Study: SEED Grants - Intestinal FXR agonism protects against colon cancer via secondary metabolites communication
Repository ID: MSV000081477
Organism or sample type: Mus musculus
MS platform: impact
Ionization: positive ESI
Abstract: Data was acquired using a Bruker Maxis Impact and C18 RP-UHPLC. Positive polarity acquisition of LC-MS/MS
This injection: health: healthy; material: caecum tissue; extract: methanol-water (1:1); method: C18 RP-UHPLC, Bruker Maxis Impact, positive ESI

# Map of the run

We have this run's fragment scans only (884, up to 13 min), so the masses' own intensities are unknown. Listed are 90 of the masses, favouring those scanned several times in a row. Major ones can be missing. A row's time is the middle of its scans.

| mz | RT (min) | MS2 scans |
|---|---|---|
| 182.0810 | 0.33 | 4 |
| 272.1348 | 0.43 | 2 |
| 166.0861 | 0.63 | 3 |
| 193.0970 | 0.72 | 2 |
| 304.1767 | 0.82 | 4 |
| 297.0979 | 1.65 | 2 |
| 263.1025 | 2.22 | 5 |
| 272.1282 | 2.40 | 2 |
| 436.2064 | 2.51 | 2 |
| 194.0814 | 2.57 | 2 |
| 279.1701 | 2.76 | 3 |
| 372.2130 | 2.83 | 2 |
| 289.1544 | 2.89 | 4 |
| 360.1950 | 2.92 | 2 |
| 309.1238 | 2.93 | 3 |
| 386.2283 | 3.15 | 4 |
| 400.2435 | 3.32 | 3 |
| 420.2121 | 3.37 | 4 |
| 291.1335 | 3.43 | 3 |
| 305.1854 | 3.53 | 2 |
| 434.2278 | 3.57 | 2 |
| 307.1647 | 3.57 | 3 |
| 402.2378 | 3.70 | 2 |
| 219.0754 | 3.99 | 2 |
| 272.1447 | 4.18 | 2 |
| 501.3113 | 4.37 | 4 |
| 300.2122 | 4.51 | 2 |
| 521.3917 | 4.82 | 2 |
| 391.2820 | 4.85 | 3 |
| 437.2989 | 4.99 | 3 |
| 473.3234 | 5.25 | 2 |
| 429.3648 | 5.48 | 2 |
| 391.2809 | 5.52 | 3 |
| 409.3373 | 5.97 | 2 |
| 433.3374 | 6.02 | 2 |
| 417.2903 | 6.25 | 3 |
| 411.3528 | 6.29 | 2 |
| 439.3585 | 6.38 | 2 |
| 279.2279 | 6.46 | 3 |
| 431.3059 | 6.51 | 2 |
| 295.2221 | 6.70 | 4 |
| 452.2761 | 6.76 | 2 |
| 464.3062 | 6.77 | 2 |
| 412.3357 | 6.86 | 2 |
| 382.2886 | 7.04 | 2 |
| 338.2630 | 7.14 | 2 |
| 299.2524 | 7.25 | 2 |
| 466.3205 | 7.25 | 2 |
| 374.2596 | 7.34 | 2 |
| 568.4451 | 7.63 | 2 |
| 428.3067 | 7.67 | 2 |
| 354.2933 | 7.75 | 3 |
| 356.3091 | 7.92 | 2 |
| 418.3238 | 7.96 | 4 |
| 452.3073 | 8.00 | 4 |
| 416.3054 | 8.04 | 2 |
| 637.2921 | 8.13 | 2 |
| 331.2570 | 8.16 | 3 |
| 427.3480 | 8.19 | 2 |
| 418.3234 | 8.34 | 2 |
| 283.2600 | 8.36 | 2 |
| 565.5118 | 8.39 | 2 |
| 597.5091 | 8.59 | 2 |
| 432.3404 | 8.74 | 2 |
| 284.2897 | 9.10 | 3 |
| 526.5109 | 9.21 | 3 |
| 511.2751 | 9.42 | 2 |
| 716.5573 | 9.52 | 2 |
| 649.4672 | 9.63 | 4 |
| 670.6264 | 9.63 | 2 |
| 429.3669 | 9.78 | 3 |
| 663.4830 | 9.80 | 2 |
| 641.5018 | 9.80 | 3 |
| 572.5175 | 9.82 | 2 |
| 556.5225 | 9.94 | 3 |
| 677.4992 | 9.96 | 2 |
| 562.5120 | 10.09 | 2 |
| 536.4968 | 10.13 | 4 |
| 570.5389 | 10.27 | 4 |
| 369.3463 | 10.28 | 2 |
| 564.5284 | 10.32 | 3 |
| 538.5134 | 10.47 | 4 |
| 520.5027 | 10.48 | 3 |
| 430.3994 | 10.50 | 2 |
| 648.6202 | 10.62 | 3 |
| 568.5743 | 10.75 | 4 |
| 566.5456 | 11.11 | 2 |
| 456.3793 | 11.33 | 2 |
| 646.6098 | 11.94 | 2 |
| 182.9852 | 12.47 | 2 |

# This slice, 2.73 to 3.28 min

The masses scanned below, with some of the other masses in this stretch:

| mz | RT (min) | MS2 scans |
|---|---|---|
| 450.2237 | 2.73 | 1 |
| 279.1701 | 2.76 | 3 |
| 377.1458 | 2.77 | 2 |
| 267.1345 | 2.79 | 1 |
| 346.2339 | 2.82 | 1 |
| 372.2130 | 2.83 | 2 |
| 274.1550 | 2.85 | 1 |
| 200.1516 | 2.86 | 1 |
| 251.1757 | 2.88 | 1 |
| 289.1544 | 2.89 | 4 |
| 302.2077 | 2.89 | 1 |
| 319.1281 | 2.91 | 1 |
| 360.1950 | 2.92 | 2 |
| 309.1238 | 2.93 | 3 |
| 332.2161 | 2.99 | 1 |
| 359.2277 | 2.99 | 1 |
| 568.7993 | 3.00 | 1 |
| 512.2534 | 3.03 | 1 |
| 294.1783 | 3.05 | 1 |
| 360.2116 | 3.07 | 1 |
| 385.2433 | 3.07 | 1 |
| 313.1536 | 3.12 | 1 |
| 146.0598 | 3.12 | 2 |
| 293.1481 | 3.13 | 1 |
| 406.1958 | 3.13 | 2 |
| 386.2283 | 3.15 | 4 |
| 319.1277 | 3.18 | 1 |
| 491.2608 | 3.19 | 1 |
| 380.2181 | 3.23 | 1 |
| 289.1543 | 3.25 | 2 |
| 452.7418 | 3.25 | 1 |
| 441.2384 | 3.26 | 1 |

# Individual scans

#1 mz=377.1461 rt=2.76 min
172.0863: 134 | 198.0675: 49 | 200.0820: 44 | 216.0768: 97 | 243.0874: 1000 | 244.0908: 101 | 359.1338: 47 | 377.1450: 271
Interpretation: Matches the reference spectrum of Riboflavin. Formula C17H20N4O6, ion [M+H]+, structure Cc1cc2nc3c(=O)[nH]c(=O)nc-3n(CC(O)C(O)C(O)CO)c2cc1C. Compound class: Organoheterocyclic compounds > Pteridines and derivatives.
Peak assignments:
- 172.0863 C10H10N3+
- 200.0820 C11H10N3O+
- 243.0874 C12H11N4O2+
- 359.1338 C17H19N4O5+
- 377.1450 C17H21N4O6+ precursor

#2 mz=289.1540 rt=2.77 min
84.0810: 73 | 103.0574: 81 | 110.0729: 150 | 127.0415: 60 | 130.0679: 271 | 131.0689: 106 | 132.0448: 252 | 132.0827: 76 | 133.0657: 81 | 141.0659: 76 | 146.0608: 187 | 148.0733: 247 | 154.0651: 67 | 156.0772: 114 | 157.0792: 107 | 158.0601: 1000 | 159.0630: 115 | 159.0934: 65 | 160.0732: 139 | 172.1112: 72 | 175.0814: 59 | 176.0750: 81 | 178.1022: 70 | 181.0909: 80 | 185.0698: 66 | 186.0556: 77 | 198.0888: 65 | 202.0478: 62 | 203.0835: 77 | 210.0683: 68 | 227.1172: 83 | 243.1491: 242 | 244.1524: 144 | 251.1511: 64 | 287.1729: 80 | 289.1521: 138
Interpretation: C16H21N2O3+; most likely C16H20N2O3 as [M+H]+. No structure assigned. (p = 0.91).
Candidates for C16H20N2O3 [M+H]+, with the chance of each:
- 0.21 3-methyl-2-[(1-methylindole-6-carbonyl)amino]pentanoic acid, CCC(C)C(NC(=O)c1ccc2ccn(C)c2c1)C(=O)O
- 0.04 4-methyl-2-[(1-methylindole-6-carbonyl)amino]pentanoic acid, CC(C)CC(NC(=O)c1ccc2ccn(C)c2c1)C(=O)O
- 0.04 4-methyl-2-[(1-methylindole-5-carbonyl)amino]pentanoic acid, CC(C)CC(NC(=O)c1ccc2c(ccn2C)c1)C(=O)O
- 0.03 COC(=O)C(NC(=O)c1ccc2ccn(C)c2c1)C(C)C
- 0.68 none of these
Peak assignments:
- 84.0810 C5H10N+
- 132.0448 C8H6NO+
- 141.0659 C6H9N2O2+
- 146.0608 C9H8NO+
- 154.0651 C11H8N+
- 158.0601 C10H8NO+
- 172.1112 C12H14N+
- 185.0698 C11H9N2O+
- 186.0556 C11H8NO2+
- 227.1172 C14H15N2O+
- 243.1491 C15H19N2O+
- 289.1521 C16H21N2O3+ precursor

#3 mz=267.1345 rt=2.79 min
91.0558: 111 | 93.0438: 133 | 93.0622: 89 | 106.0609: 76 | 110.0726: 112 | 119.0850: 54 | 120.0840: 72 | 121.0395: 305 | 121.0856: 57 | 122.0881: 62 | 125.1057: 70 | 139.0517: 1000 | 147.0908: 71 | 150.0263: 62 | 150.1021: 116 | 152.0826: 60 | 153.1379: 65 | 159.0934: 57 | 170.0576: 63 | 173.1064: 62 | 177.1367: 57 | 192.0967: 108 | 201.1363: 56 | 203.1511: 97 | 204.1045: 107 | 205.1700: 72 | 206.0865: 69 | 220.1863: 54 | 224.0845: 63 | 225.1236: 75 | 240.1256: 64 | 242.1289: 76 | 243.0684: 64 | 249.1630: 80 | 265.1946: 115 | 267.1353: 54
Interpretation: Small ions: 173.1064 C11H13N2+, 153.1379 C9H17N2+, 147.0908 C9H11N2+, 121.0856 C5H13O3+, 119.0850 C9H11+, 93.0438 C5H5N2+.

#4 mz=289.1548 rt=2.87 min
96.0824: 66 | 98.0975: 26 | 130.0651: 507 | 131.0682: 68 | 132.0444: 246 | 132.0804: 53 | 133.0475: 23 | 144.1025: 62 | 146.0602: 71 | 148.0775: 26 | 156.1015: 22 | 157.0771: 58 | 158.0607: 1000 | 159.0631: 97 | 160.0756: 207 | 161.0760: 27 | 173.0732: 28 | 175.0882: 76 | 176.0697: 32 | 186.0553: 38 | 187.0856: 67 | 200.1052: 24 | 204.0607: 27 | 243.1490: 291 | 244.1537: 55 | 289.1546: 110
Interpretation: C16H21N2O3+; most likely C16H20N2O3 as [M+H]+. No structure assigned. (p = 0.98). Class: Carboxylic acids and derivatives.
Candidates for C16H20N2O3 [M+H]+, with the chance of each:
- 0.18 CC(C)CC1NC(C(=O)O)CC12C(=O)Nc1ccccc12 (in silico)
- 0.82 none of these
Peak assignments:
- 130.0651 C9H8N+
- 132.0444 C8H6NO+
- 132.0804 C9H10N+
- 144.1025 C7H14NO2+
- 146.0602 C9H8NO+
- 158.0607 C10H8NO+
- 160.0756 C10H10NO+
- 187.0856 C11H11N2O+
- 243.1490 C15H19N2O+
- 289.1546 C16H21N2O3+ precursor

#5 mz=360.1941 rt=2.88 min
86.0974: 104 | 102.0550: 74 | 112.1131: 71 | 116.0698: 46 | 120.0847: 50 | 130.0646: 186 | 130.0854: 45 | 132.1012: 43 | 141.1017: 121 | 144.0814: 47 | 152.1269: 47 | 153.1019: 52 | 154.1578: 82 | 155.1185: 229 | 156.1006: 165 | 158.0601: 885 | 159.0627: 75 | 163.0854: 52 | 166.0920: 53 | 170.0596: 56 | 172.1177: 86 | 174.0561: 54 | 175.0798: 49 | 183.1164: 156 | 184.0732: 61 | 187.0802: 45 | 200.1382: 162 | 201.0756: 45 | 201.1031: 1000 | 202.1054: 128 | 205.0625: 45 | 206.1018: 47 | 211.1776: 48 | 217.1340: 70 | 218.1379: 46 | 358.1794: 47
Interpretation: Small ions: 130.0646 C9H8N+, 102.0550 C4H8NO2+. Often a marker: 130.0646 (indole methylene); isomers are possible.

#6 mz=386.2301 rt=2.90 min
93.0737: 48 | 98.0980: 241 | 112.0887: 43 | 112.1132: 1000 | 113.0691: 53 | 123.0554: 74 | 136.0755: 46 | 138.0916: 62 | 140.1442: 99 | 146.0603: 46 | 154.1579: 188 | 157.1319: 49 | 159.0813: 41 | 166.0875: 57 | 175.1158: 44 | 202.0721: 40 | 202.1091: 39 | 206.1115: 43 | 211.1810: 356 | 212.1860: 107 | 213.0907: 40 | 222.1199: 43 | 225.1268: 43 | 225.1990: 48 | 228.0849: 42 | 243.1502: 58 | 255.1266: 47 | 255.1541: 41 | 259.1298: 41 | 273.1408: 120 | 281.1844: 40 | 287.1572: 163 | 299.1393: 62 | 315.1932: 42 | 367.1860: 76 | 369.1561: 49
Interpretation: Best ion formula, uncertain: C18H32N3O6+. A better scan would help confirm this.

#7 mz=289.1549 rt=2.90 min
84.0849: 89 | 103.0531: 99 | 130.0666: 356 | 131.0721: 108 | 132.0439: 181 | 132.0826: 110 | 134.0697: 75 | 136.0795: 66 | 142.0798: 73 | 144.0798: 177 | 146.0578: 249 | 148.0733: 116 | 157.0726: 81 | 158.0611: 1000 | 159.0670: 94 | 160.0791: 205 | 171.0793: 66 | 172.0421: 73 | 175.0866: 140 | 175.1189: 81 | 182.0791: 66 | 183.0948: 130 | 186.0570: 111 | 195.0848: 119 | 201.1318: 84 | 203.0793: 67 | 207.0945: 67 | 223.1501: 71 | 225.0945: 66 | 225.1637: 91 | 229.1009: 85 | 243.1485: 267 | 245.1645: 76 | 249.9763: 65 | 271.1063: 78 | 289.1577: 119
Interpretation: C16H21N2O3+; most likely C16H20N2O3 as [M+H]+. No structure assigned.

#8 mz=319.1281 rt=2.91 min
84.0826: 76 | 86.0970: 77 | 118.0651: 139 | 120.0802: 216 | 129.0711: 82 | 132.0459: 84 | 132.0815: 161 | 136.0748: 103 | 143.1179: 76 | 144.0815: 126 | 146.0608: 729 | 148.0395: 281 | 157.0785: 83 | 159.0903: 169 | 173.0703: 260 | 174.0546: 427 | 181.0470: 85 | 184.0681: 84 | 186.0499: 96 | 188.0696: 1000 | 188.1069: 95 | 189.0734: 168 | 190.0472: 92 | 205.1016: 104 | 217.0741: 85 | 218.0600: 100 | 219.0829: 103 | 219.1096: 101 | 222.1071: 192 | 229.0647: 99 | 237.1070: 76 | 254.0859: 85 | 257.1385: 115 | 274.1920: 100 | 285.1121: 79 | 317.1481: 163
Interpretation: C16H19N2O5+; most likely C16H18N2O5 as [M+H]+. No structure assigned. (p = 0.81). Class: Carboxylic acids and derivatives.
Candidates for C16H18N2O5 [M+H]+, with the chance of each:
- 0.11 COC(=O)CCC(=O)NC(Cc1c[nH]c2ccccc12)C(=O)O
- 0.06 O=COCCCC(=O)NC(Cc1c[nH]c2ccccc12)C(=O)O
- 0.04 O=C(O)CCCC(=O)NC(Cc1c[nH]c2ccccc12)C(=O)O (in silico)
- 0.79 none of these
Peak assignments:
- 86.0970 C5H12N+
- 118.0651 C8H8N+
- 120.0802 C8H10N+
- 132.0815 C9H10N+
- 136.0748 C8H10NO+
- 144.0815 C10H10N+
- 148.0395 C8H6NO2+
- 173.0703 C10H9N2O+
- 174.0546 C10H8NO2+
- 188.0696 C11H10NO2+
- 188.1069 C12H14NO+
- 218.0600 C15H8NO+

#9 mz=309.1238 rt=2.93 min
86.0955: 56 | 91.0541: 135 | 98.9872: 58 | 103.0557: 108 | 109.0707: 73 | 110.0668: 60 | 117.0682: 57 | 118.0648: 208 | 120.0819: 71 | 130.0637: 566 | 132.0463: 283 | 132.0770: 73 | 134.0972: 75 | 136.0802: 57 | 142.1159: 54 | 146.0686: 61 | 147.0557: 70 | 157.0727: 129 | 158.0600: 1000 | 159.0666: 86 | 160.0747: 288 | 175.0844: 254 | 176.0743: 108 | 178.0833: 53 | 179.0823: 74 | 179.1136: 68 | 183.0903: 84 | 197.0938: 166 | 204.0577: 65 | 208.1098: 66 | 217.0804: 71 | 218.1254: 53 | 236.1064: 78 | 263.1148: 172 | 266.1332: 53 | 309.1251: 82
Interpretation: Best ion formula, uncertain: C18H17N2O3+. A better scan would help confirm this. (p = 0.75).
Peak assignments:
- 91.0541 C7H7+
- 118.0648 C8H8N+
- 147.0557 C8H7N2O+
- 158.0600 C10H8NO+
- 160.0747 C10H10NO+
- 236.1064 C16H14NO+
- 309.1251 C18H17N2O3+ precursor

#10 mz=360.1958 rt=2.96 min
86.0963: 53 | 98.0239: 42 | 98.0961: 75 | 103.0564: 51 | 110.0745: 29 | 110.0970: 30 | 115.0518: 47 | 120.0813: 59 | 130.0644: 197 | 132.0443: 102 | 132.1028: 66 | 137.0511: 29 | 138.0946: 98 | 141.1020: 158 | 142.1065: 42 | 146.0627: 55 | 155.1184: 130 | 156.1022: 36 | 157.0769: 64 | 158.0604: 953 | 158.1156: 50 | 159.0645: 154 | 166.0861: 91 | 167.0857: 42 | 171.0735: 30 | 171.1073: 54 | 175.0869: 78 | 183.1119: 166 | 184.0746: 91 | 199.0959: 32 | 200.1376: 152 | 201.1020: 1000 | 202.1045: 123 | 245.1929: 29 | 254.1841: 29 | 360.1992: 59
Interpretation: Small ions: 155.1184 C8H15N2O+, 130.0644 C9H8N+, 120.0813 C8H10N+, 98.0961 C6H12N+, 86.0963 C5H12N+. Often a marker: 130.0644 (indole methylene); isomers are possible.

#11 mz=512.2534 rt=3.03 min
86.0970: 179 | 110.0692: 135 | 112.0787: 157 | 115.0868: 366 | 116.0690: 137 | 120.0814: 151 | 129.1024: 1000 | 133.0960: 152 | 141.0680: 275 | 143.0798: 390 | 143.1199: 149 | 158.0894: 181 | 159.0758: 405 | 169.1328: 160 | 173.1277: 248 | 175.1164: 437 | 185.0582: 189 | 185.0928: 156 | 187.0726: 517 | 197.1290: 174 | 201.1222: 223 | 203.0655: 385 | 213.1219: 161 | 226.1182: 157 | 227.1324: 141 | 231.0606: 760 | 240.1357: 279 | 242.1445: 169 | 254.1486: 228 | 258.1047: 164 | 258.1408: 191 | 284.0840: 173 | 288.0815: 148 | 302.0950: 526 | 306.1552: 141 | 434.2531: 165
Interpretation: Small ions: 159.0758 C6H11N2O3+, 129.1024 C6H13N2O+, 120.0814 C8H10N+, 115.0868 C5H11N2O+, 86.0970 C5H12N+. Often a marker: 120.0814 (phenylalanine immonium), 86.0970 (leucine or isoleucine immonium); isomers are possible.

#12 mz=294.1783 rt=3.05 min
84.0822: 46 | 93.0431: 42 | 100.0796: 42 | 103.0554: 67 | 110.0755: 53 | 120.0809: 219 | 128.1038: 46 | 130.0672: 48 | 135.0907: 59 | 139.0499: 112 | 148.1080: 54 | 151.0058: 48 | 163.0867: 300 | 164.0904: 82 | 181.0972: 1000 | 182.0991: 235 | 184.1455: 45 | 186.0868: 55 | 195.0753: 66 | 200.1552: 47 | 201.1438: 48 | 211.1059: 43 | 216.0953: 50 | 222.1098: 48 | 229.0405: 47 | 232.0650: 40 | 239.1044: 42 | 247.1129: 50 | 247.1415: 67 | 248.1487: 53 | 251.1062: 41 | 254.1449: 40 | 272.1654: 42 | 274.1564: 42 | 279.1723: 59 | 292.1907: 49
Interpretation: Small ions: 148.1080 C5H14N3O2+.

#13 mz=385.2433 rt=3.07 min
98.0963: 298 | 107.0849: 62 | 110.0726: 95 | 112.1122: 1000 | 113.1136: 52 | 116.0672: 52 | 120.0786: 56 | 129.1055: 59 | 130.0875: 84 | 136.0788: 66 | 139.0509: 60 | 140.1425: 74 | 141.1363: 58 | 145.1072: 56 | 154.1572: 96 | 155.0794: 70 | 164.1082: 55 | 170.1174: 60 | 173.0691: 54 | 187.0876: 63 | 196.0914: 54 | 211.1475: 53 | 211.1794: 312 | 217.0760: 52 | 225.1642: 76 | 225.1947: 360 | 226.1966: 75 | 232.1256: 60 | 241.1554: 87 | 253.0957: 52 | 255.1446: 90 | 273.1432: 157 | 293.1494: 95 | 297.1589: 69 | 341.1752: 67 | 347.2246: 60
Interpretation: Small ions: 170.1174 C9H16NO2+, 140.1425 C9H18N+, 112.1122 C7H14N+, 107.0849 C8H11+, 98.0963 C6H12N+.

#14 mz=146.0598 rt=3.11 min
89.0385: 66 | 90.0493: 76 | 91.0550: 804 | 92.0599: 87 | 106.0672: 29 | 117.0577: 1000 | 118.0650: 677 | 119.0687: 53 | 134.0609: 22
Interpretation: Ion formula C9H8NO+; adduct and structure open. (p = 0.98). Class: Indoles and derivatives. A better scan would help confirm this.
Peak assignments:
- 89.0385 C7H5+
- 91.0550 C7H7+
- 117.0577 C8H7N+•
- 118.0650 C8H8N+

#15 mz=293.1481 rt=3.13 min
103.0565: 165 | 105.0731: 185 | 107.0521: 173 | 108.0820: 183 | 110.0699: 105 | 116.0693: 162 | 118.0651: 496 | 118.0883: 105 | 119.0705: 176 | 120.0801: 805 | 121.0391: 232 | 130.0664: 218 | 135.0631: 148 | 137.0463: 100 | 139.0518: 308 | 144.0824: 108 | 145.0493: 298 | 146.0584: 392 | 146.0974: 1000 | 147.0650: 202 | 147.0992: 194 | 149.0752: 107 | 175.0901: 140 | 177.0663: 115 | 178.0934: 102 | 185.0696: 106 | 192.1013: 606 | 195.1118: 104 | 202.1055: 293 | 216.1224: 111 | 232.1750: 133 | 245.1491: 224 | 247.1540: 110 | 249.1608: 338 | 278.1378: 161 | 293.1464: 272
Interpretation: Small ions: 120.0801 C8H10N+, 118.0651 C8H8N+. Often a marker: 120.0801 (phenylalanine immonium); isomers are possible.

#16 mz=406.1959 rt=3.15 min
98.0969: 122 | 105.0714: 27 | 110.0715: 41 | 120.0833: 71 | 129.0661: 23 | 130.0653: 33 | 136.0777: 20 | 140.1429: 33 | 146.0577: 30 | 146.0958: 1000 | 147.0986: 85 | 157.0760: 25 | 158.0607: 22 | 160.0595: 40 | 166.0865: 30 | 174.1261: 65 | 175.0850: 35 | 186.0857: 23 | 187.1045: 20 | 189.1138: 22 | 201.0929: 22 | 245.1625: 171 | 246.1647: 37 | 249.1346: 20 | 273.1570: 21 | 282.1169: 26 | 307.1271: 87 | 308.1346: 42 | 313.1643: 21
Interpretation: Best ion formula, uncertain: C20H28N3O6+. (p = 0.62).
Peak assignments:
- 98.0969 C6H12N+
- 110.0715 C5H8N3+
- 146.0958 C10H12N+
- 307.1271 C15H19N2O5+

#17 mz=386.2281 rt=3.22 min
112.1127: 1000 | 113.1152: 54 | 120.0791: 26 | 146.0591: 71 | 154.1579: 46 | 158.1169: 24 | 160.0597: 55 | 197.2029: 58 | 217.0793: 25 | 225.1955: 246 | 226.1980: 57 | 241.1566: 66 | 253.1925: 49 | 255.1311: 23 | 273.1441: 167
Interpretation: Best ion formula, uncertain: C18H32N3O6+. (p = 0.73).
Peak assignments:
- 112.1127 C7H14N+
- 146.0591 C9H8NO+
- 154.1579 C10H20N+
- 160.0597 C6H10NO4+
- 225.1955 C13H25N2O+
- 273.1441 C12H21N2O5+

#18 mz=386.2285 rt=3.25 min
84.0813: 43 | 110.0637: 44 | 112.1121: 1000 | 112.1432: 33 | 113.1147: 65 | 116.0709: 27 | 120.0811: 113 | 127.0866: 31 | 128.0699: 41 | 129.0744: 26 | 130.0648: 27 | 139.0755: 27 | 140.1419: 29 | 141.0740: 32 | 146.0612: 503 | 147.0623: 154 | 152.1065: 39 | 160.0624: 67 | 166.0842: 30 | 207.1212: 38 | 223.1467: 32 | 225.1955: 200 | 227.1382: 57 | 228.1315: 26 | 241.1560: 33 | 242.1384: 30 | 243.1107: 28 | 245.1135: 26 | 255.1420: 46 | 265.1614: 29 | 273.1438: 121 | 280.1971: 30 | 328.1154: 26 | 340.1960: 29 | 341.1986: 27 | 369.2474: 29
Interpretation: Best ion formula, uncertain: C18H32N3O6+. A better scan would help confirm this. (p = 0.72).
Peak assignments:
- 84.0813 C5H10N+
- 112.1121 C7H14N+
- 120.0811 C8H10N+
- 128.0699 C6H10NO2+
- 225.1955 C13H25N2O+
- 227.1382 C11H19N2O3+
- 273.1438 C12H21N2O5+

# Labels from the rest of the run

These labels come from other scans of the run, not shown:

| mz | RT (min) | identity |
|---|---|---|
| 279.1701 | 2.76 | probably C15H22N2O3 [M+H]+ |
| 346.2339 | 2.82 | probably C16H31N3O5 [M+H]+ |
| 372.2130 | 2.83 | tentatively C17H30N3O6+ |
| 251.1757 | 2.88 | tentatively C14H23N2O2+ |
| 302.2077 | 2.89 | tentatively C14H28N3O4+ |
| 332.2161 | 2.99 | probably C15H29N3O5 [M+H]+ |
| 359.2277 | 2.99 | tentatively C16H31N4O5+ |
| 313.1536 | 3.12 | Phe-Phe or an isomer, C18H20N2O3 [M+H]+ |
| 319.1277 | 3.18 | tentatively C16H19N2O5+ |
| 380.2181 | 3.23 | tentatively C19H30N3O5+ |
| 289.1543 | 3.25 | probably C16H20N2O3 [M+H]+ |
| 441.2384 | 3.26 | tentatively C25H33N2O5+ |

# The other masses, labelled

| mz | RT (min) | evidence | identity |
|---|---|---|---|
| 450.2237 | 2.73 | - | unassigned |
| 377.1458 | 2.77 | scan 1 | putatively Riboflavin, C17H20N4O6 [M+H]+ |
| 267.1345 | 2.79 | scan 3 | unassigned |
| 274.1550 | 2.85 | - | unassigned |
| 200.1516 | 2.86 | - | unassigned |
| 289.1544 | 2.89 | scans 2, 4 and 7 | probably C16H20N2O3 [M+H]+ |
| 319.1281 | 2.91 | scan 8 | probably C16H18N2O5 [M+H]+ |
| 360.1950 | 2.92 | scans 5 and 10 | unassigned |
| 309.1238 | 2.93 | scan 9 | tentatively C18H17N2O3+ |
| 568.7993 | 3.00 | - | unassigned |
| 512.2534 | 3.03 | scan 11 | unassigned |
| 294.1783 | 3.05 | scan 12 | unassigned |
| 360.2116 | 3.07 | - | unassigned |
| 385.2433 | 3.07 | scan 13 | unassigned |
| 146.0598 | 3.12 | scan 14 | probably C9H8NO+ |
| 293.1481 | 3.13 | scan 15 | unassigned |
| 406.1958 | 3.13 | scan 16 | tentatively C20H28N3O6+ |
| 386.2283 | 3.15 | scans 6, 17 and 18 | tentatively C18H32N3O6+ |
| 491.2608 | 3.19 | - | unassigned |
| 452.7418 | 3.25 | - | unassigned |